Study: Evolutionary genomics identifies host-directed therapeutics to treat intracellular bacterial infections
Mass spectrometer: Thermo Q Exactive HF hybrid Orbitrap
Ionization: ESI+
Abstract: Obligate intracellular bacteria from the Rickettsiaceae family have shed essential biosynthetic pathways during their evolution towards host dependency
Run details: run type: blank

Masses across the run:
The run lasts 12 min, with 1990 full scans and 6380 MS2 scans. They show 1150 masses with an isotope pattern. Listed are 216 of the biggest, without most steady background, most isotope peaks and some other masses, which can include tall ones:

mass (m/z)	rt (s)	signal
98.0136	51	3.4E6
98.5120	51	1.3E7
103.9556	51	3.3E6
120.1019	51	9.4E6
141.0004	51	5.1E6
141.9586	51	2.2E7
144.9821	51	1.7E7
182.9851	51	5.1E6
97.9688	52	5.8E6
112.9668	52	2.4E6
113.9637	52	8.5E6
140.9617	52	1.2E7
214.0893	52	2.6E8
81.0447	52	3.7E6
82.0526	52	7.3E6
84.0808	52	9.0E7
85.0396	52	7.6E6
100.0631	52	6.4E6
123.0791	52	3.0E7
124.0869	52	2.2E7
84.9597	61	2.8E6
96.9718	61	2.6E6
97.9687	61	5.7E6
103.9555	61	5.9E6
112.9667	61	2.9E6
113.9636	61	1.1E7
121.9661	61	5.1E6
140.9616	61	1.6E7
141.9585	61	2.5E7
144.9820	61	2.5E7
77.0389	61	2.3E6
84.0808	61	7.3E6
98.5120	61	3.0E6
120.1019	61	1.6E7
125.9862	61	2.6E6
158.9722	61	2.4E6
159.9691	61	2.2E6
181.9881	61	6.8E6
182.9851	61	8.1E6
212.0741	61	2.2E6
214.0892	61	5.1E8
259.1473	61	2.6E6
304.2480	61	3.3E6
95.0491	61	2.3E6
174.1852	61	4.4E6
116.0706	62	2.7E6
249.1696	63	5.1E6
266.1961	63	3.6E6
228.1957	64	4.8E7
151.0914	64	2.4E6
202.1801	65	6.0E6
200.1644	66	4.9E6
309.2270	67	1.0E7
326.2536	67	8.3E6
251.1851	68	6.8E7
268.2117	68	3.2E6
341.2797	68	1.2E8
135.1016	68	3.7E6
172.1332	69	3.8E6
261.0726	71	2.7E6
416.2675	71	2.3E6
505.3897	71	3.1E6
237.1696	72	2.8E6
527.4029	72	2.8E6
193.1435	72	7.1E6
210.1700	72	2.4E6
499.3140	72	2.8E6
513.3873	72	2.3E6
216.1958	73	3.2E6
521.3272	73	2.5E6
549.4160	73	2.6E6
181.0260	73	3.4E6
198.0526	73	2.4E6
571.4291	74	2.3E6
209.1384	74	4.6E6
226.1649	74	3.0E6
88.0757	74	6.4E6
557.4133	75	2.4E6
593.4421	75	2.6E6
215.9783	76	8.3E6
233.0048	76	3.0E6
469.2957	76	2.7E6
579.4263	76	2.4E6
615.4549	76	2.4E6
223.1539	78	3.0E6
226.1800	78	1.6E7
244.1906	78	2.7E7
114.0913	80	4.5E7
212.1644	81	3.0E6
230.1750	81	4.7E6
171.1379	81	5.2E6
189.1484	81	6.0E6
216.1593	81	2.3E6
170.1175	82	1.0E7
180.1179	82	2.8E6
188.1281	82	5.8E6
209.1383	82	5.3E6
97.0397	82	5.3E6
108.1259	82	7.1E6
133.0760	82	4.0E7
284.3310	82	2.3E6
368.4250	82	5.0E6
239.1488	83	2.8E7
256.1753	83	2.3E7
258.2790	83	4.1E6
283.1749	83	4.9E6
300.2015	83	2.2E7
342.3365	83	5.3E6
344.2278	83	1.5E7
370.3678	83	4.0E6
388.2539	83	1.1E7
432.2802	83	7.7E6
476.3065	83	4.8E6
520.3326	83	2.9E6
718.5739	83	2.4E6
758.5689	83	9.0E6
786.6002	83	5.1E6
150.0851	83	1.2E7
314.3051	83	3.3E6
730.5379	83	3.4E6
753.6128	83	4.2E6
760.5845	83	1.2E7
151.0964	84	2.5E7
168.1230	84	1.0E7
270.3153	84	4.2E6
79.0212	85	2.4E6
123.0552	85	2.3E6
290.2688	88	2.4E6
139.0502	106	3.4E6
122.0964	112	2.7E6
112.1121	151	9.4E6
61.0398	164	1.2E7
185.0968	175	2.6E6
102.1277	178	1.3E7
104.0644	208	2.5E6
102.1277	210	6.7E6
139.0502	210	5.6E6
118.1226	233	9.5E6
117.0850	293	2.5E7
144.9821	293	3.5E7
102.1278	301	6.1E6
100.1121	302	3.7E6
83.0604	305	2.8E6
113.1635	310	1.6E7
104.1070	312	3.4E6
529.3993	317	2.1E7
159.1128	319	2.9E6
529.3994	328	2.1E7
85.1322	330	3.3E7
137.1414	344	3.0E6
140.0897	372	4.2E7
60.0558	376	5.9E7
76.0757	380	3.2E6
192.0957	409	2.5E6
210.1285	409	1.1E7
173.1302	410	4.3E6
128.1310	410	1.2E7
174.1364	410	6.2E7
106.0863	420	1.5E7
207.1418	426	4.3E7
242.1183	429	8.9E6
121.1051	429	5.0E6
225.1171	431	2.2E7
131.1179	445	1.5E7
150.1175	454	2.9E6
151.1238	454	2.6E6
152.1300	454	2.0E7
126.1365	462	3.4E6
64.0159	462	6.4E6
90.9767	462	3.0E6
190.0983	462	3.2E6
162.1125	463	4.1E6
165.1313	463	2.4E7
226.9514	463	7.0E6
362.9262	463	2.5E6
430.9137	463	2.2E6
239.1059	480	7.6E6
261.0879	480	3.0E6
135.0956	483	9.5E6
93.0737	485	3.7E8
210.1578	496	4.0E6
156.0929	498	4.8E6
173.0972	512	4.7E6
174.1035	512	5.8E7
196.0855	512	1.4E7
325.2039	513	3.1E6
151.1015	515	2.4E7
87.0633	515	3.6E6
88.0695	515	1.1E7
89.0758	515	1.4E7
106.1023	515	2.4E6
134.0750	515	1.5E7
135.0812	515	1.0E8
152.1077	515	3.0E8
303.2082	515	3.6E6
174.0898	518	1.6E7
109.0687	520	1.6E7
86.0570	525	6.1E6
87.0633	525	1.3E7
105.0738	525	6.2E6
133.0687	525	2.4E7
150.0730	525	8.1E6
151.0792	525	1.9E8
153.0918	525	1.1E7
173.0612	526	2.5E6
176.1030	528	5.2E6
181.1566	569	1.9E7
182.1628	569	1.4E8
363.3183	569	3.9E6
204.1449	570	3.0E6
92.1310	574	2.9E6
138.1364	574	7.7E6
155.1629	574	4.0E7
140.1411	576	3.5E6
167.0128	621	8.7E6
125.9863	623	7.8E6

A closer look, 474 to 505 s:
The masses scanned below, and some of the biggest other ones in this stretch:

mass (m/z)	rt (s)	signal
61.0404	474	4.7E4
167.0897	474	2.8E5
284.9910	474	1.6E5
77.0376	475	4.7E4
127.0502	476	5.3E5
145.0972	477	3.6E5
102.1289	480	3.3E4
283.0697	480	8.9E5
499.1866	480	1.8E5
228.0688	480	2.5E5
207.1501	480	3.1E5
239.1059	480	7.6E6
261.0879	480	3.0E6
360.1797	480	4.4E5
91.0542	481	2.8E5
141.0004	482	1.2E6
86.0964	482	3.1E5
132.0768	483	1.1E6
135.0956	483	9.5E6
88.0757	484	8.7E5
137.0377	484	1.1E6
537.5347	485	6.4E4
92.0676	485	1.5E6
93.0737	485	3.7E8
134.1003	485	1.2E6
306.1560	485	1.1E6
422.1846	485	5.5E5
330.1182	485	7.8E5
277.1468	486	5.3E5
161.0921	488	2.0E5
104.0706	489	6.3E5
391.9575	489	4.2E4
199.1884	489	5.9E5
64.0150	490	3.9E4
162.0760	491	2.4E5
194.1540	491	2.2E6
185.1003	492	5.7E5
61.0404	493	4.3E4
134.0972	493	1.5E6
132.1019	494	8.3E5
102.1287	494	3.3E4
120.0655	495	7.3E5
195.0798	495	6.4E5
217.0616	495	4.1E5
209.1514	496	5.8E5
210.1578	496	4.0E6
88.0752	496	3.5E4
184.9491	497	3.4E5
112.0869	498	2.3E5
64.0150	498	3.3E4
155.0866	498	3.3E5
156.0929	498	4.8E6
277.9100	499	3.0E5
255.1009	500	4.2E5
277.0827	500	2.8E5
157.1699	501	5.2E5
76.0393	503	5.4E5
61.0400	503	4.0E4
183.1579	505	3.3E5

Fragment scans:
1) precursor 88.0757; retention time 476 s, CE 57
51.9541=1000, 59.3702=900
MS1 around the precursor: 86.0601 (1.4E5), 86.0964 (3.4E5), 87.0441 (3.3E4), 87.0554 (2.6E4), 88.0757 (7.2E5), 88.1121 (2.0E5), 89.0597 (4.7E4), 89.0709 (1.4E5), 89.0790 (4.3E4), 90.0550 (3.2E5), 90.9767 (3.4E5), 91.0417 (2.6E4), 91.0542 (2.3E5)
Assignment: Composition C4H10NO+; not identified further. A better scan would help confirm this. Much of the strong signal is not assigned to this ion.

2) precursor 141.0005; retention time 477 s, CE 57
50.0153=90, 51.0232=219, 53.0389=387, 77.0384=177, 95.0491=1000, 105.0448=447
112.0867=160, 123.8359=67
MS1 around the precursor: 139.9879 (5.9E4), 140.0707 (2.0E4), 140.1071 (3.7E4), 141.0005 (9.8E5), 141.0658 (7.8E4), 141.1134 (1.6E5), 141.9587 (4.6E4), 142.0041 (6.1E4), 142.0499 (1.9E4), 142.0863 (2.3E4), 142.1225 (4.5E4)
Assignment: Composition C6H5O2S+; not identified further. Much of the strong signal is not assigned to this ion.

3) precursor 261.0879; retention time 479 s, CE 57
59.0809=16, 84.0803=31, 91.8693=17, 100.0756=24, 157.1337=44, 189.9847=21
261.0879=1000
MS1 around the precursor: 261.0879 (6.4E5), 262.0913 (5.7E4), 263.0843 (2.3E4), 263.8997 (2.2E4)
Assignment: Ion C8H18N2NaO4S+, likely [M+Na]+ of C8H18N2O4S; structure open. Estimated probability 0.82.
Peak assignments:
  261.0879: C8H18N2NaO4S+ (precursor)
  157.1337: C8H17N2O+ (loss of HNaO3S)
  100.0756: C5H10NO+ (loss of C3H8NNaO3S)
  84.0803: C5H10N+ (loss of C3H8NNaO4S)
Structure candidates for C8H18N2O4S [M+Na]+, most likely first:
  4-(2-Hydroxyethyl)-1-piperazineethanesulfonic acid, O=S(=O)(O)CCN1CCN(CCO)CC1 (31%)
  CC(=O)NCCCN(C)CCS(=O)(=O)O (in silico) (4%)
  none of these (65%)

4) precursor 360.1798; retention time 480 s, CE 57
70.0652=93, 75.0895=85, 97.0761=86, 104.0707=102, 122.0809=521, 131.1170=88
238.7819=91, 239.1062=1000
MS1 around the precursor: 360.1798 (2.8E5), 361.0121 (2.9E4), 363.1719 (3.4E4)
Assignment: Small ions: 122.0809 C4H12NO3+, 104.0707 C4H10NO2+, 97.0761 C5H9N2+, 70.0652 C4H8N+. Candidate ion formulas, none certain: C20H26NO5+ 0.27.

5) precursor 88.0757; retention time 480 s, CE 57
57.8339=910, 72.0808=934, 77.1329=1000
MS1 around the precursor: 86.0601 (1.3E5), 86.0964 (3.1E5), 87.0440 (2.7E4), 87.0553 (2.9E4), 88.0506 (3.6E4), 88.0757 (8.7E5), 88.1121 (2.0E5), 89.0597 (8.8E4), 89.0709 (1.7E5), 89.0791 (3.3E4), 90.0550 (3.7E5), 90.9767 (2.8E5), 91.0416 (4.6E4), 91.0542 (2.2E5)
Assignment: Composition C4H10NO+; not identified further. A better scan would help confirm this. Much of the strong signal is not assigned to this ion.

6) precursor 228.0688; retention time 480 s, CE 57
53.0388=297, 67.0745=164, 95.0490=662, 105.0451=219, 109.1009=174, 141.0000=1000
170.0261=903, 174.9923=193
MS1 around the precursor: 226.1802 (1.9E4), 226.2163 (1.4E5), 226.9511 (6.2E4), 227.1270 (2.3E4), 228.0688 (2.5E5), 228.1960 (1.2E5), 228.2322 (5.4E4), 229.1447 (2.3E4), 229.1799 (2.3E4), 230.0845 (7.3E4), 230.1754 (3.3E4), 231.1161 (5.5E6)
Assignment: Ion C10H14NO3S+, likely [M+H]+ of C10H13NO3S; structure open. Estimated probability 0.96. Likely class: Benzene and substituted derivatives.
Peak assignments:
  170.0261: C7H8NO2S+ (loss of C3H6O)
  141.0000: C6H5O2S+ (loss of C4H9NO)
  109.1009: C8H13+ (loss of C2HNO3S)
  95.0490: C6H7O+ (loss of C4H7NO2S)
  53.0388: C4H5+ (loss of C6H9NO3S)
Structure candidates for C10H13NO3S [M+H]+, most likely first:
  N-(3-oxobutyl)benzenesulfonamide, CC(=O)CCNS(=O)(=O)c1ccccc1 (24%)
  none of these (76%)

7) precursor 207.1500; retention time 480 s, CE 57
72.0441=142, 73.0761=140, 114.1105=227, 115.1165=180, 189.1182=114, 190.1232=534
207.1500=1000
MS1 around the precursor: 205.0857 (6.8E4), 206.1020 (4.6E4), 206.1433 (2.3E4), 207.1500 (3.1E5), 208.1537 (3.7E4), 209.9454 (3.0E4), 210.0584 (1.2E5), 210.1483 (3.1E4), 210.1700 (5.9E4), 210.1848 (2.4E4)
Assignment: Precursor loses NH3 to 190.1232. Small ions: 73.0761 C3H9N2+, 72.0441 C3H6NO+.

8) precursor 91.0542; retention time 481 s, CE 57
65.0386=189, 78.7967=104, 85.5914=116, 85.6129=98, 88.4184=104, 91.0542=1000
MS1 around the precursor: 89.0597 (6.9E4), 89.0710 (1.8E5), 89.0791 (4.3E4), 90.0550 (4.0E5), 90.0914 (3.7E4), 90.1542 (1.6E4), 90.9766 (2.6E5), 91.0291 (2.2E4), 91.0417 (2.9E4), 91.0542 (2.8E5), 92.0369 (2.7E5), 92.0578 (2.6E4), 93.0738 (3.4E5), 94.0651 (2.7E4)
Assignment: Composition C7H7+; not identified further. May be an in-source fragment. The spectrum may be mixed.

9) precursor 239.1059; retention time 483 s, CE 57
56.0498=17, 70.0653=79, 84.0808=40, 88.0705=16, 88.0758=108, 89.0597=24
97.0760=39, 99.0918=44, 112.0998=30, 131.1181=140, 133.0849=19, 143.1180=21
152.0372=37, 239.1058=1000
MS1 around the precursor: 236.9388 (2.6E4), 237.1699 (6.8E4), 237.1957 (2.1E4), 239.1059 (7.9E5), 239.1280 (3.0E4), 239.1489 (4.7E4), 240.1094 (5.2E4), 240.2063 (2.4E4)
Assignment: Comes out with scan 3, and the two masses fit one molecule, C8H18N2O4S, as [M+Na]+ there and [M+H]+ here. Level 3: C8H18N2O4S | [M+H]+ | 4-(2-Hydroxyethyl)-1-piperazineethanesulfonic acid or isomer | O=S(=O)([O-])CCN1CC[NH+](CCO)CC1. (Diazinanes).
Peak assignments:
  239.1058: C8H19N2O4S+ (precursor)
  152.0372: C4H10NO3S+ (loss of C4H9NO)
  143.1180: C7H15N2O+ (loss of CH4O3S)
  131.1181: C6H15N2O+ (loss of C2H4O3S)
  99.0918: C5H11N2+ (loss of C3H8O4S)
  97.0760: C5H9N2+
  88.0758: C4H10NO+ (loss of C4H9NO3S)
  84.0808: C5H10N+ (loss of C3H9NO4S)
  70.0653: C4H8N+ (loss of C4H11NO4S)

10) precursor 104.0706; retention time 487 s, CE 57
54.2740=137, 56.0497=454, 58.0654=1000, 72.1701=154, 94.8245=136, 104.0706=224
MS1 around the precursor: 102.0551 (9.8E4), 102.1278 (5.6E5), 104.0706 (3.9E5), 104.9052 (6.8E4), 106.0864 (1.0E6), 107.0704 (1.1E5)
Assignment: Composition C4H10NO2+; not identified further. A better scan would help confirm this. Estimated probability 0.98.
Peak assignments:
  104.0706: C4H10NO2+ (precursor)
  58.0654: C3H8N+ (loss of CH2O2)
  56.0497: C3H6N+ (loss of CH4O2)
Structure candidates for C4H9NO2 [M+H]+, most likely first:
  3-amino-1-hydroxybutan-2-one, CC(N)C(=O)CO (6%)
  3-iminobutane-1,2-diol, CC(=N)C(O)CO (4%)
  N-Ethylglycine, CCNCC(=O)O (3%)
  2-aminobutyric acid, CCC(N)C(=O)O (3%)
  none of these (84%)

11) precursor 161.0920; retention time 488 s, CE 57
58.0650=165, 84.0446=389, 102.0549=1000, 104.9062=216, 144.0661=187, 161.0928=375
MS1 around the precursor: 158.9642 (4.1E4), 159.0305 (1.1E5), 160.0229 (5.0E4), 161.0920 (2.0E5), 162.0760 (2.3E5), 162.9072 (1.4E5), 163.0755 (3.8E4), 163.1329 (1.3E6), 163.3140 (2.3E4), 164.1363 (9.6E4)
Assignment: Ion C6H13N2O3+, likely [M+H]+ of C6H12N2O3; structure open. Estimated probability 0.91. Likely class: Carboxylic acids and derivatives.
Peak assignments:
  161.0928: C6H13N2O3+ (precursor)
  144.0661: C6H10NO3+ (loss of NH3)
  102.0549: C4H8NO2+ (loss of C2H5NO)
  84.0446: C4H6NO+ (loss of C2H7NO2)
  58.0650: C3H8N+ (loss of C3H5NO3)
Structure candidates for C6H9NO3 [M+NH4]+, most likely first:
  Methyl 2-acetamidoacrylate, C=C(NC(C)=O)C(=O)OC (11%)
  none of these (89%)

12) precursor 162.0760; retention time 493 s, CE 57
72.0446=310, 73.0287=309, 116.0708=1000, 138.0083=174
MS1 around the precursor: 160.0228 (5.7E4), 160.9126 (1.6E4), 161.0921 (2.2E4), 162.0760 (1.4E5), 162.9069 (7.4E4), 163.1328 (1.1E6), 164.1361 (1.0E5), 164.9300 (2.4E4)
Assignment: Ion C6H12NO4+, likely [M+H]+ of C6H11NO4; structure open. Estimated probability 0.90. Likely class: Carboxylic acids and derivatives.
Peak assignments:
  116.0708: C5H10NO2+ (loss of CH2O2)
  73.0287: C3H5O2+ (loss of C3H7NO2)
  72.0446: C3H6NO+ (loss of C3H6O3)

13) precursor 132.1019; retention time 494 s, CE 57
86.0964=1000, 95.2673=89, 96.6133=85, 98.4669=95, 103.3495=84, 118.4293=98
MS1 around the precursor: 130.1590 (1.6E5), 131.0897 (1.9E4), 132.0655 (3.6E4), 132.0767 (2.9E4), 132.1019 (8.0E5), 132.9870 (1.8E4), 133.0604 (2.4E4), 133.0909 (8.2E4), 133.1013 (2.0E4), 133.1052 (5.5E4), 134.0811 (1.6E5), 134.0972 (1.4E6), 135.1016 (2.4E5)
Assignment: Ion C6H14NO2+, likely [M+H]+ of C6H13NO2; structure open. Estimated probability 0.74. Likely class: Carboxylic acids and derivatives. A better scan would help confirm this.
Peak assignments:
  86.0964: C5H12N+ (loss of CH2O2)

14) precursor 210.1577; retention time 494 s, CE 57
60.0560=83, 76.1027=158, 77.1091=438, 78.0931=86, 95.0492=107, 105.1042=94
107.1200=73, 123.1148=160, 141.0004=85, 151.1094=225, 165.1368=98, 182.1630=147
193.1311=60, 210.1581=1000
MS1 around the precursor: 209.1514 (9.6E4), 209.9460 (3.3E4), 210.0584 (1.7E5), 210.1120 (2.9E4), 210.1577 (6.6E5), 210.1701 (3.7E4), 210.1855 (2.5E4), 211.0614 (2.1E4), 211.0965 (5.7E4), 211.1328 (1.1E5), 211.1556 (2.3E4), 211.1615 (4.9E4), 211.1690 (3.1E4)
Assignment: Precursor loses NH3 to 193.1311, CO to 182.1630, CH3NO to 165.1368.

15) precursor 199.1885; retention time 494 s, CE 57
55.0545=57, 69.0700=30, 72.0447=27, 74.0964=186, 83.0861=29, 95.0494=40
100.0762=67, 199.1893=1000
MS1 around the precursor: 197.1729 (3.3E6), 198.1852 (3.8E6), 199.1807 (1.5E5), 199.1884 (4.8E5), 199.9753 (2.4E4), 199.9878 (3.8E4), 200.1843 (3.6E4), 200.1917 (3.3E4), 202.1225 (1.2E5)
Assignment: [M+H]+ of C12H23NO; best candidate, uncertain: Azacyclotridecan-2-one, O=C1CCCCCCCCCCCN1. What was isolated is the M+1 isotope of that ion. Estimated probability 0.57.

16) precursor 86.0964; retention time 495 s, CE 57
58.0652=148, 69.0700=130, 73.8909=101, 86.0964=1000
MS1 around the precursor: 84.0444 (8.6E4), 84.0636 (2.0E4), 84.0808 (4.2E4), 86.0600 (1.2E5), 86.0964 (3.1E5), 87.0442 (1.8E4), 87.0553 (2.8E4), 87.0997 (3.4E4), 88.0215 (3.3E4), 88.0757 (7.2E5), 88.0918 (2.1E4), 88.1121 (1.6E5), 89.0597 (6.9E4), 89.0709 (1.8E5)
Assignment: Ion C5H12N+, likely [M+H]+ of C5H11N; structure open. Estimated probability 0.73. Likely class: Organonitrogen compounds.
Peak assignments:
  86.0964: C5H12N+ (precursor)
  69.0700: C5H9+ (loss of NH3)
  58.0652: C3H8N+ (loss of C2H4)
Structure candidates for C5H11N [M+H]+, most likely first:
  3-methylbut-3-en-2-amine, C=C(C)C(C)N (18%)
  2-ethyl-2-methylaziridine, CCC1(C)CN1 (16%)
  2-ethyl-3-methylaziridine, CCC1NC1C (14%)
  none of these (52%)

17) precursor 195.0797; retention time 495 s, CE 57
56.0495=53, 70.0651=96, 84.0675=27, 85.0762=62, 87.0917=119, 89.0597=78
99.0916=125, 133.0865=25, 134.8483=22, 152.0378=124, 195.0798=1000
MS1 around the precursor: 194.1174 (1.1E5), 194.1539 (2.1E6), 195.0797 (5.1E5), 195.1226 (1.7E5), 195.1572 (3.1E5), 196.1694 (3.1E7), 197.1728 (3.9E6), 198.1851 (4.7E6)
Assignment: [M+H]+ of C6H14N2O3S, probably 2-piperazin-1-ylethanesulfonic acid, O=S(=O)(O)CCN1CCNCC1. Estimated probability 0.74. Likely class: Diazinanes.
Peak assignments:
  195.0798: C6H15N2O3S+ (precursor)
  152.0378: C4H10NO3S+ (loss of C2H5N)
  133.0865: C6H13O3+ (loss of H2N2S)
  99.0916: C5H11N2+ (*CN1CCNCC1)
  89.0597: C4H9O2+ (loss of C2H6N2OS)
  87.0917: C4H11N2+ (*N1CCNCC1)
  85.0762: C4H9N2+ (*N1CCNCC1)
  70.0651: C4H8N+ (loss of C2H7NO3S)
  56.0495: C3H6N+ (loss of C3H9NO3S)
Structure candidates for C6H14N2O3S [M+H]+, most likely first:
  2-piperazin-1-ylethanesulfonic acid, O=S(=O)(O)CCN1CCNCC1 (74%)
  none of these (26%)

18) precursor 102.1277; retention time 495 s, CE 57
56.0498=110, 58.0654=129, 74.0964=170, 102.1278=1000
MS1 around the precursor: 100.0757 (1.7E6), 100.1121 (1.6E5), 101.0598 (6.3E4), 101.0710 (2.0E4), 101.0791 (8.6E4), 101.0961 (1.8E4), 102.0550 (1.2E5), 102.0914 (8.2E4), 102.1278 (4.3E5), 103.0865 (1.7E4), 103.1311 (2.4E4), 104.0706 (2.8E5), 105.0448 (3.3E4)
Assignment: [M+H]+ of C6H15N, probably Triethylamine, CCN(CC)CC. Estimated probability 0.76. Likely class: Organonitrogen compounds.
Peak assignments:
  102.1278: C6H16N+ (precursor)
  74.0964: C4H12N+ (loss of C2H4)
  58.0654: C3H8N+ (loss of C3H8)
Structure candidates for C6H15N [M+H]+, most likely first:
  Triethylamine, CCN(CC)CC (76%)
  none of these (24%)

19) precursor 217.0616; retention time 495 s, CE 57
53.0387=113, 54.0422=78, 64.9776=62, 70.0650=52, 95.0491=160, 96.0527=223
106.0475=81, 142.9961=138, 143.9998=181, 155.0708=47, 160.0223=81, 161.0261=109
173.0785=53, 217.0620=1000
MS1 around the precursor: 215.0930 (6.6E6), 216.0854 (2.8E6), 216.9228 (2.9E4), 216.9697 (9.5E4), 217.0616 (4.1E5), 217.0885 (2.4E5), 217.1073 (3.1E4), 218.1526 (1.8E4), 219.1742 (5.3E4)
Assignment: Elutes with scan 17, and the two masses fit one molecule, C6H14N2O3S, as [M+H]+ there and [M+Na]+ here. That would make the ion C6H14N2NaO3S+.

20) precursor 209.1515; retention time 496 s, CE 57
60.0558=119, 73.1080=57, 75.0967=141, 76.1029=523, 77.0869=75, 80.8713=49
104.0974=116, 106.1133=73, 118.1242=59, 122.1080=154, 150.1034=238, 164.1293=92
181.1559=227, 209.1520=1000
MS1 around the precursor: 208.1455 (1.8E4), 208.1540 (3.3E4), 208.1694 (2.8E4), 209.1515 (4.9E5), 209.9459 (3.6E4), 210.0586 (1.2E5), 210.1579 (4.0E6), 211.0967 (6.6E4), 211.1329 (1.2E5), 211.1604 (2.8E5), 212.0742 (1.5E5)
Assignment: Precursor loses CO to 181.1559, CH3NO to 164.1293.

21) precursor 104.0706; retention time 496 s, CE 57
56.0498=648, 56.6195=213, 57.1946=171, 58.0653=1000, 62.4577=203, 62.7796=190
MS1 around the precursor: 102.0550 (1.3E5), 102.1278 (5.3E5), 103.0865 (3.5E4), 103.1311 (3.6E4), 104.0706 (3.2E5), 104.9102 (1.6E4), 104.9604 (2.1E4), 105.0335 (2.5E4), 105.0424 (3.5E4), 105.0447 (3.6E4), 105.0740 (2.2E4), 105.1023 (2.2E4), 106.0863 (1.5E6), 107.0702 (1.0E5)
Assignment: Composition C4H10NO2+; not identified further. A better scan would help confirm this. Estimated probability 0.98.
Peak assignments:
  58.0653: C3H8N+ (loss of CH2O2)
  56.0498: C3H6N+ (loss of CH4O2)
Structure candidates for C4H9NO2 [M+H]+, most likely first:
  3-amino-1-hydroxybutan-2-one, CC(N)C(=O)CO (6%)
  3-iminobutane-1,2-diol, CC(=N)C(O)CO (4%)
  N-Ethylglycine, CCNCC(=O)O (3%)
  2-aminobutyric acid, CCC(N)C(=O)O (3%)
  none of these (84%)

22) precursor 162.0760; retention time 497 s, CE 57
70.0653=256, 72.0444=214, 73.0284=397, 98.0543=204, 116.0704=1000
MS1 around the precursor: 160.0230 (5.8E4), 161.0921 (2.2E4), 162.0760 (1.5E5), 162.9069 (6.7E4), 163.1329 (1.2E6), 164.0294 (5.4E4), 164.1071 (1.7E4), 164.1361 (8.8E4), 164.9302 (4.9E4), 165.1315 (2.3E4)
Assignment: Ion C6H12NO4+, likely [M+H]+ of C6H11NO4; structure open. Estimated probability 0.95. Likely class: Carboxylic acids and derivatives.
Peak assignments:
  116.0704: C5H10NO2+ (loss of CH2O2)
  73.0284: C3H5O2+ (loss of C3H7NO2)
  72.0444: C3H6NO+ (loss of C3H6O3)
  70.0653: C4H8N+ (loss of C2H4O4)

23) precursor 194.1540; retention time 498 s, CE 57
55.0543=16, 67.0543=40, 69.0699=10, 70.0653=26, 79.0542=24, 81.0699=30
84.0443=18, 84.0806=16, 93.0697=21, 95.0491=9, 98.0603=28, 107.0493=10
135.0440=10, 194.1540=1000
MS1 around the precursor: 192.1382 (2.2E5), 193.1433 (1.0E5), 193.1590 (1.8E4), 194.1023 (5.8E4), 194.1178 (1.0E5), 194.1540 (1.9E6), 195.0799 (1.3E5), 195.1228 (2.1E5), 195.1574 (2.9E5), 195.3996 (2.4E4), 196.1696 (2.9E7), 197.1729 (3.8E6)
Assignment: Ion C12H20NO+, likely [M+H]+ of C12H19NO; structure open. Estimated probability 0.84.
Peak assignments:
  194.1540: C12H20NO+ (precursor)
  107.0493: C7H7O+ (loss of C5H13N)
  98.0603: C5H8NO+ (loss of C7H12)
  95.0491: C6H7O+ (loss of C6H13N)
  93.0697: C7H9+ (loss of C5H11NO)
  84.0806: C5H10N+ (loss of C7H10O)
  84.0443: C4H6NO+ (loss of C8H14)
  81.0699: C6H9+ (loss of C6H11NO)
  79.0542: C6H7+ (loss of C6H13NO)
  70.0653: C4H8N+ (loss of C8H12O)
  69.0699: C5H9+ (loss of C7H11NO)
  67.0543: C5H7+ (loss of C7H13NO)
  55.0543: C4H7+ (loss of C8H13NO)
Structure candidates for C12H19NO [M+H]+, most likely first:
  1-azatricyclo[7.3.1.05,13]tridecan-2-one, O=C1CCC2CCCC3CCCN1C32 (15%)
  4-methyl-9-azatricyclo[7.3.0.03,5]dodecan-8-one, CC1C2CCC(=O)N3CCCC3CC12 (6%)
  C=CCC1CCCC(=O)N2CCCC12 (5%)
  none of these (74%)

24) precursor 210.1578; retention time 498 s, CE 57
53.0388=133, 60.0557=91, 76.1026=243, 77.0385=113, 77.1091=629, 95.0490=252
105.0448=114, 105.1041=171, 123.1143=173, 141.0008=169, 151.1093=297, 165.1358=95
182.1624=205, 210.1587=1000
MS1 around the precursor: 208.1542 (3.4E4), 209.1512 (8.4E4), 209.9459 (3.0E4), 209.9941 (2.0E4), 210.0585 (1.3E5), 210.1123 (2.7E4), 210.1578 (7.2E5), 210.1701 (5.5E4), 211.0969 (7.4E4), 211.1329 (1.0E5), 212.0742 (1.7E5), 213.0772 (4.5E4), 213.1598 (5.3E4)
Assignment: Precursor loses CO to 182.1624, CH3NO to 165.1358.

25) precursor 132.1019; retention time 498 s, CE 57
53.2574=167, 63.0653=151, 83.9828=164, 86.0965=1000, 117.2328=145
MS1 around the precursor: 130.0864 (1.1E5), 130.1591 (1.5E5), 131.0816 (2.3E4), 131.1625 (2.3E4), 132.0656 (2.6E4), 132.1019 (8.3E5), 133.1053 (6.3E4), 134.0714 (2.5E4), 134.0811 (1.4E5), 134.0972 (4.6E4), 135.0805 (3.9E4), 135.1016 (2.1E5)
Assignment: Ion C6H14NO2+, likely [M+H]+ of C6H13NO2; structure open. Estimated probability 0.80. Likely class: Carboxylic acids and derivatives.
Peak assignments:
  86.0965: C5H12N+ (loss of CH2O2)

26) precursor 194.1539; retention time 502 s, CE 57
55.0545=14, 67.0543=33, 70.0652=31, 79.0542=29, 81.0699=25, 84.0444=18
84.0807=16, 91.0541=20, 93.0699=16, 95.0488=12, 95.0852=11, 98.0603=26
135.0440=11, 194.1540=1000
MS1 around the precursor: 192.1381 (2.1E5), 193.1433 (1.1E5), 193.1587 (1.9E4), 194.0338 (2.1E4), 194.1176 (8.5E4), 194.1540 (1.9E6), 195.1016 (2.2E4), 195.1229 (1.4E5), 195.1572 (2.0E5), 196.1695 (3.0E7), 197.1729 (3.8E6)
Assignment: Ion C12H20NO+, likely [M+H]+ of C12H19NO; structure open. Estimated probability 0.86.
Peak assignments:
  194.1540: C12H20NO+ (precursor)
  98.0603: C5H8NO+ (loss of C7H12)
  95.0852: C7H11+ (loss of C5H9NO)
  95.0488: C6H7O+ (loss of C6H13N)
  93.0699: C7H9+ (loss of C5H11NO)
  91.0541: C7H7+ (loss of C5H13NO)
  84.0807: C5H10N+ (loss of C7H10O)
  84.0444: C4H6NO+ (loss of C8H14)
  81.0699: C6H9+ (loss of C6H11NO)
  79.0542: C6H7+ (loss of C6H13NO)
  70.0652: C4H8N+ (loss of C8H12O)
  67.0543: C5H7+ (loss of C7H13NO)
  55.0545: C4H7+ (loss of C8H13NO)
Structure candidates for C12H19NO [M+H]+, most likely first:
  1-azatricyclo[7.3.1.05,13]tridecan-2-one, O=C1CCC2CCCC3CCCN1C32 (15%)
  4-methyl-9-azatricyclo[7.3.0.03,5]dodecan-8-one, CC1C2CCC(=O)N3CCCC3CC12 (6%)
  C=CCC1CCCC(=O)N2CCCC12 (5%)
  none of these (74%)

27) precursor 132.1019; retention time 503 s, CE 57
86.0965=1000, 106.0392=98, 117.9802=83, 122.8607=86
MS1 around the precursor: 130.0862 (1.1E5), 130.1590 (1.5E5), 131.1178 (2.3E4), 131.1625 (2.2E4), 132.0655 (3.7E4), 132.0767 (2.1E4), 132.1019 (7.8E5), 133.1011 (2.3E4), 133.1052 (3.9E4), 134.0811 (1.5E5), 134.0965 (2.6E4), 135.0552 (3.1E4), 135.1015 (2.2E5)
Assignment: Ion C6H14NO2+, likely [M+H]+ of C6H13NO2; structure open. Estimated probability 0.85. Likely class: Carboxylic acids and derivatives.
Peak assignments:
  86.0965: C5H12N+ (loss of CH2O2)

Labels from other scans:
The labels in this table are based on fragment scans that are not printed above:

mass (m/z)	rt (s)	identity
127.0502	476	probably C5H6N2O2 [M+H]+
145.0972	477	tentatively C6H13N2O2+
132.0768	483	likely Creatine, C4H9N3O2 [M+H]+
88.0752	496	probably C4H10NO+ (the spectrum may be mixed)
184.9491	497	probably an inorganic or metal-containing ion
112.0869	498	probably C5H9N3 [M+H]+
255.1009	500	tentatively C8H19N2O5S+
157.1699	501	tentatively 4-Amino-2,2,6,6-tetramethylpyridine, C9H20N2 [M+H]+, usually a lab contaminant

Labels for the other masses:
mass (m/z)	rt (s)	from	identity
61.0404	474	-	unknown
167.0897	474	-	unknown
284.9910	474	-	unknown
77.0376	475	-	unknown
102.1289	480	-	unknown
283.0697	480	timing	probably [M+2Na-H]+ of the molecule that gives 239.1059 (C8H18N2O4S), usually a lab contaminant
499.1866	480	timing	probably [2M+Na]+ of the molecule that gives 239.1059 (C8H18N2O4S), usually a lab contaminant
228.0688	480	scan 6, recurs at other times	probably C10H13NO3S [M+H]+ (perhaps background, or a peak's tail)
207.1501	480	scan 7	unknown
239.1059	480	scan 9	tentatively 4-(2-Hydroxyethyl)-1-piperazineethanesulfonic acid or an isomer, C8H18N2O4S [M+H]+, usually a lab contaminant
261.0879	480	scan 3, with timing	probably [M+Na]+ of the molecule that gives 239.1059 (C8H18N2O4S), usually a lab contaminant
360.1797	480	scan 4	unknown
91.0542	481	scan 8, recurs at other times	probably C7H7+ (the spectrum may be mixed) (perhaps background, or a peak's tail)
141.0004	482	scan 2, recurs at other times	probably C6H5O2S+ (the spectrum may be mixed) (perhaps background, or a peak's tail)
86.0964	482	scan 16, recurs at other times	probably C5H11N [M+H]+ (perhaps background, or a peak's tail)
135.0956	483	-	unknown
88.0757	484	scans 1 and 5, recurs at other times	probably C4H10NO+ (the spectrum may be mixed) (perhaps background, or a peak's tail)
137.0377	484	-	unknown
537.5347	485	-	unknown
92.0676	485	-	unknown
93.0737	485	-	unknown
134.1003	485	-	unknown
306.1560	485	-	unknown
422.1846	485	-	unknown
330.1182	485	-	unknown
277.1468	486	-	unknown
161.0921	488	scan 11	probably C6H12N2O3 [M+H]+
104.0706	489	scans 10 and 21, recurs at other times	probably C4H10NO2+ (perhaps background, or a peak's tail)
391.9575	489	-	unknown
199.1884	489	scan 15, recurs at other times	perhaps an isotope peak of C12H24NO+ (perhaps background, or a peak's tail)
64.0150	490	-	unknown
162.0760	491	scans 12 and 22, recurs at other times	probably C6H11NO4 [M+H]+ (perhaps background, or a peak's tail)
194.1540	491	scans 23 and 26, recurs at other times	probably C12H19NO [M+H]+ (perhaps background, or a peak's tail)
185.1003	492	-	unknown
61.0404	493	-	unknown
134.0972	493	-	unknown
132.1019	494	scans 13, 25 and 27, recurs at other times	probably C6H13NO2 [M+H]+ (perhaps background, or a peak's tail)
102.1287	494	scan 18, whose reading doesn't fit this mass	unknown
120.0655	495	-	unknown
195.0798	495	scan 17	likely 2-piperazin-1-ylethanesulfonic acid, C6H14N2O3S [M+H]+, usually a lab contaminant
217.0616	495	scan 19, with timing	probably [M+Na]+ of the molecule that gives 195.0798 (likely 2-piperazin-1-ylethanesulfonic acid), usually a lab contaminant
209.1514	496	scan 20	unknown
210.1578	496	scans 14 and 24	unknown
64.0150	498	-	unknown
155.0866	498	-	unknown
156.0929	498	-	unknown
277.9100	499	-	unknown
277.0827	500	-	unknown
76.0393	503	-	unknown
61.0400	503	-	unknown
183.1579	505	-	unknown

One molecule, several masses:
- At 480 s, 4 masses probably come from one molecule, tentatively 4-(2-Hydroxyethyl)-1-piperazineethanesulfonic acid or an isomer (C8H18N2O4S), usually a lab contaminant: 239.1059 [M+H]+, 261.0879 [M+Na]+, 283.0697 [M+2Na-H]+ and 499.1866 [2M+Na]+.
- At 495 s, 2 masses probably come from one molecule, likely 2-piperazin-1-ylethanesulfonic acid (C6H14N2O3S), usually a lab contaminant: 195.0798 [M+H]+ and 217.0616 [M+Na]+.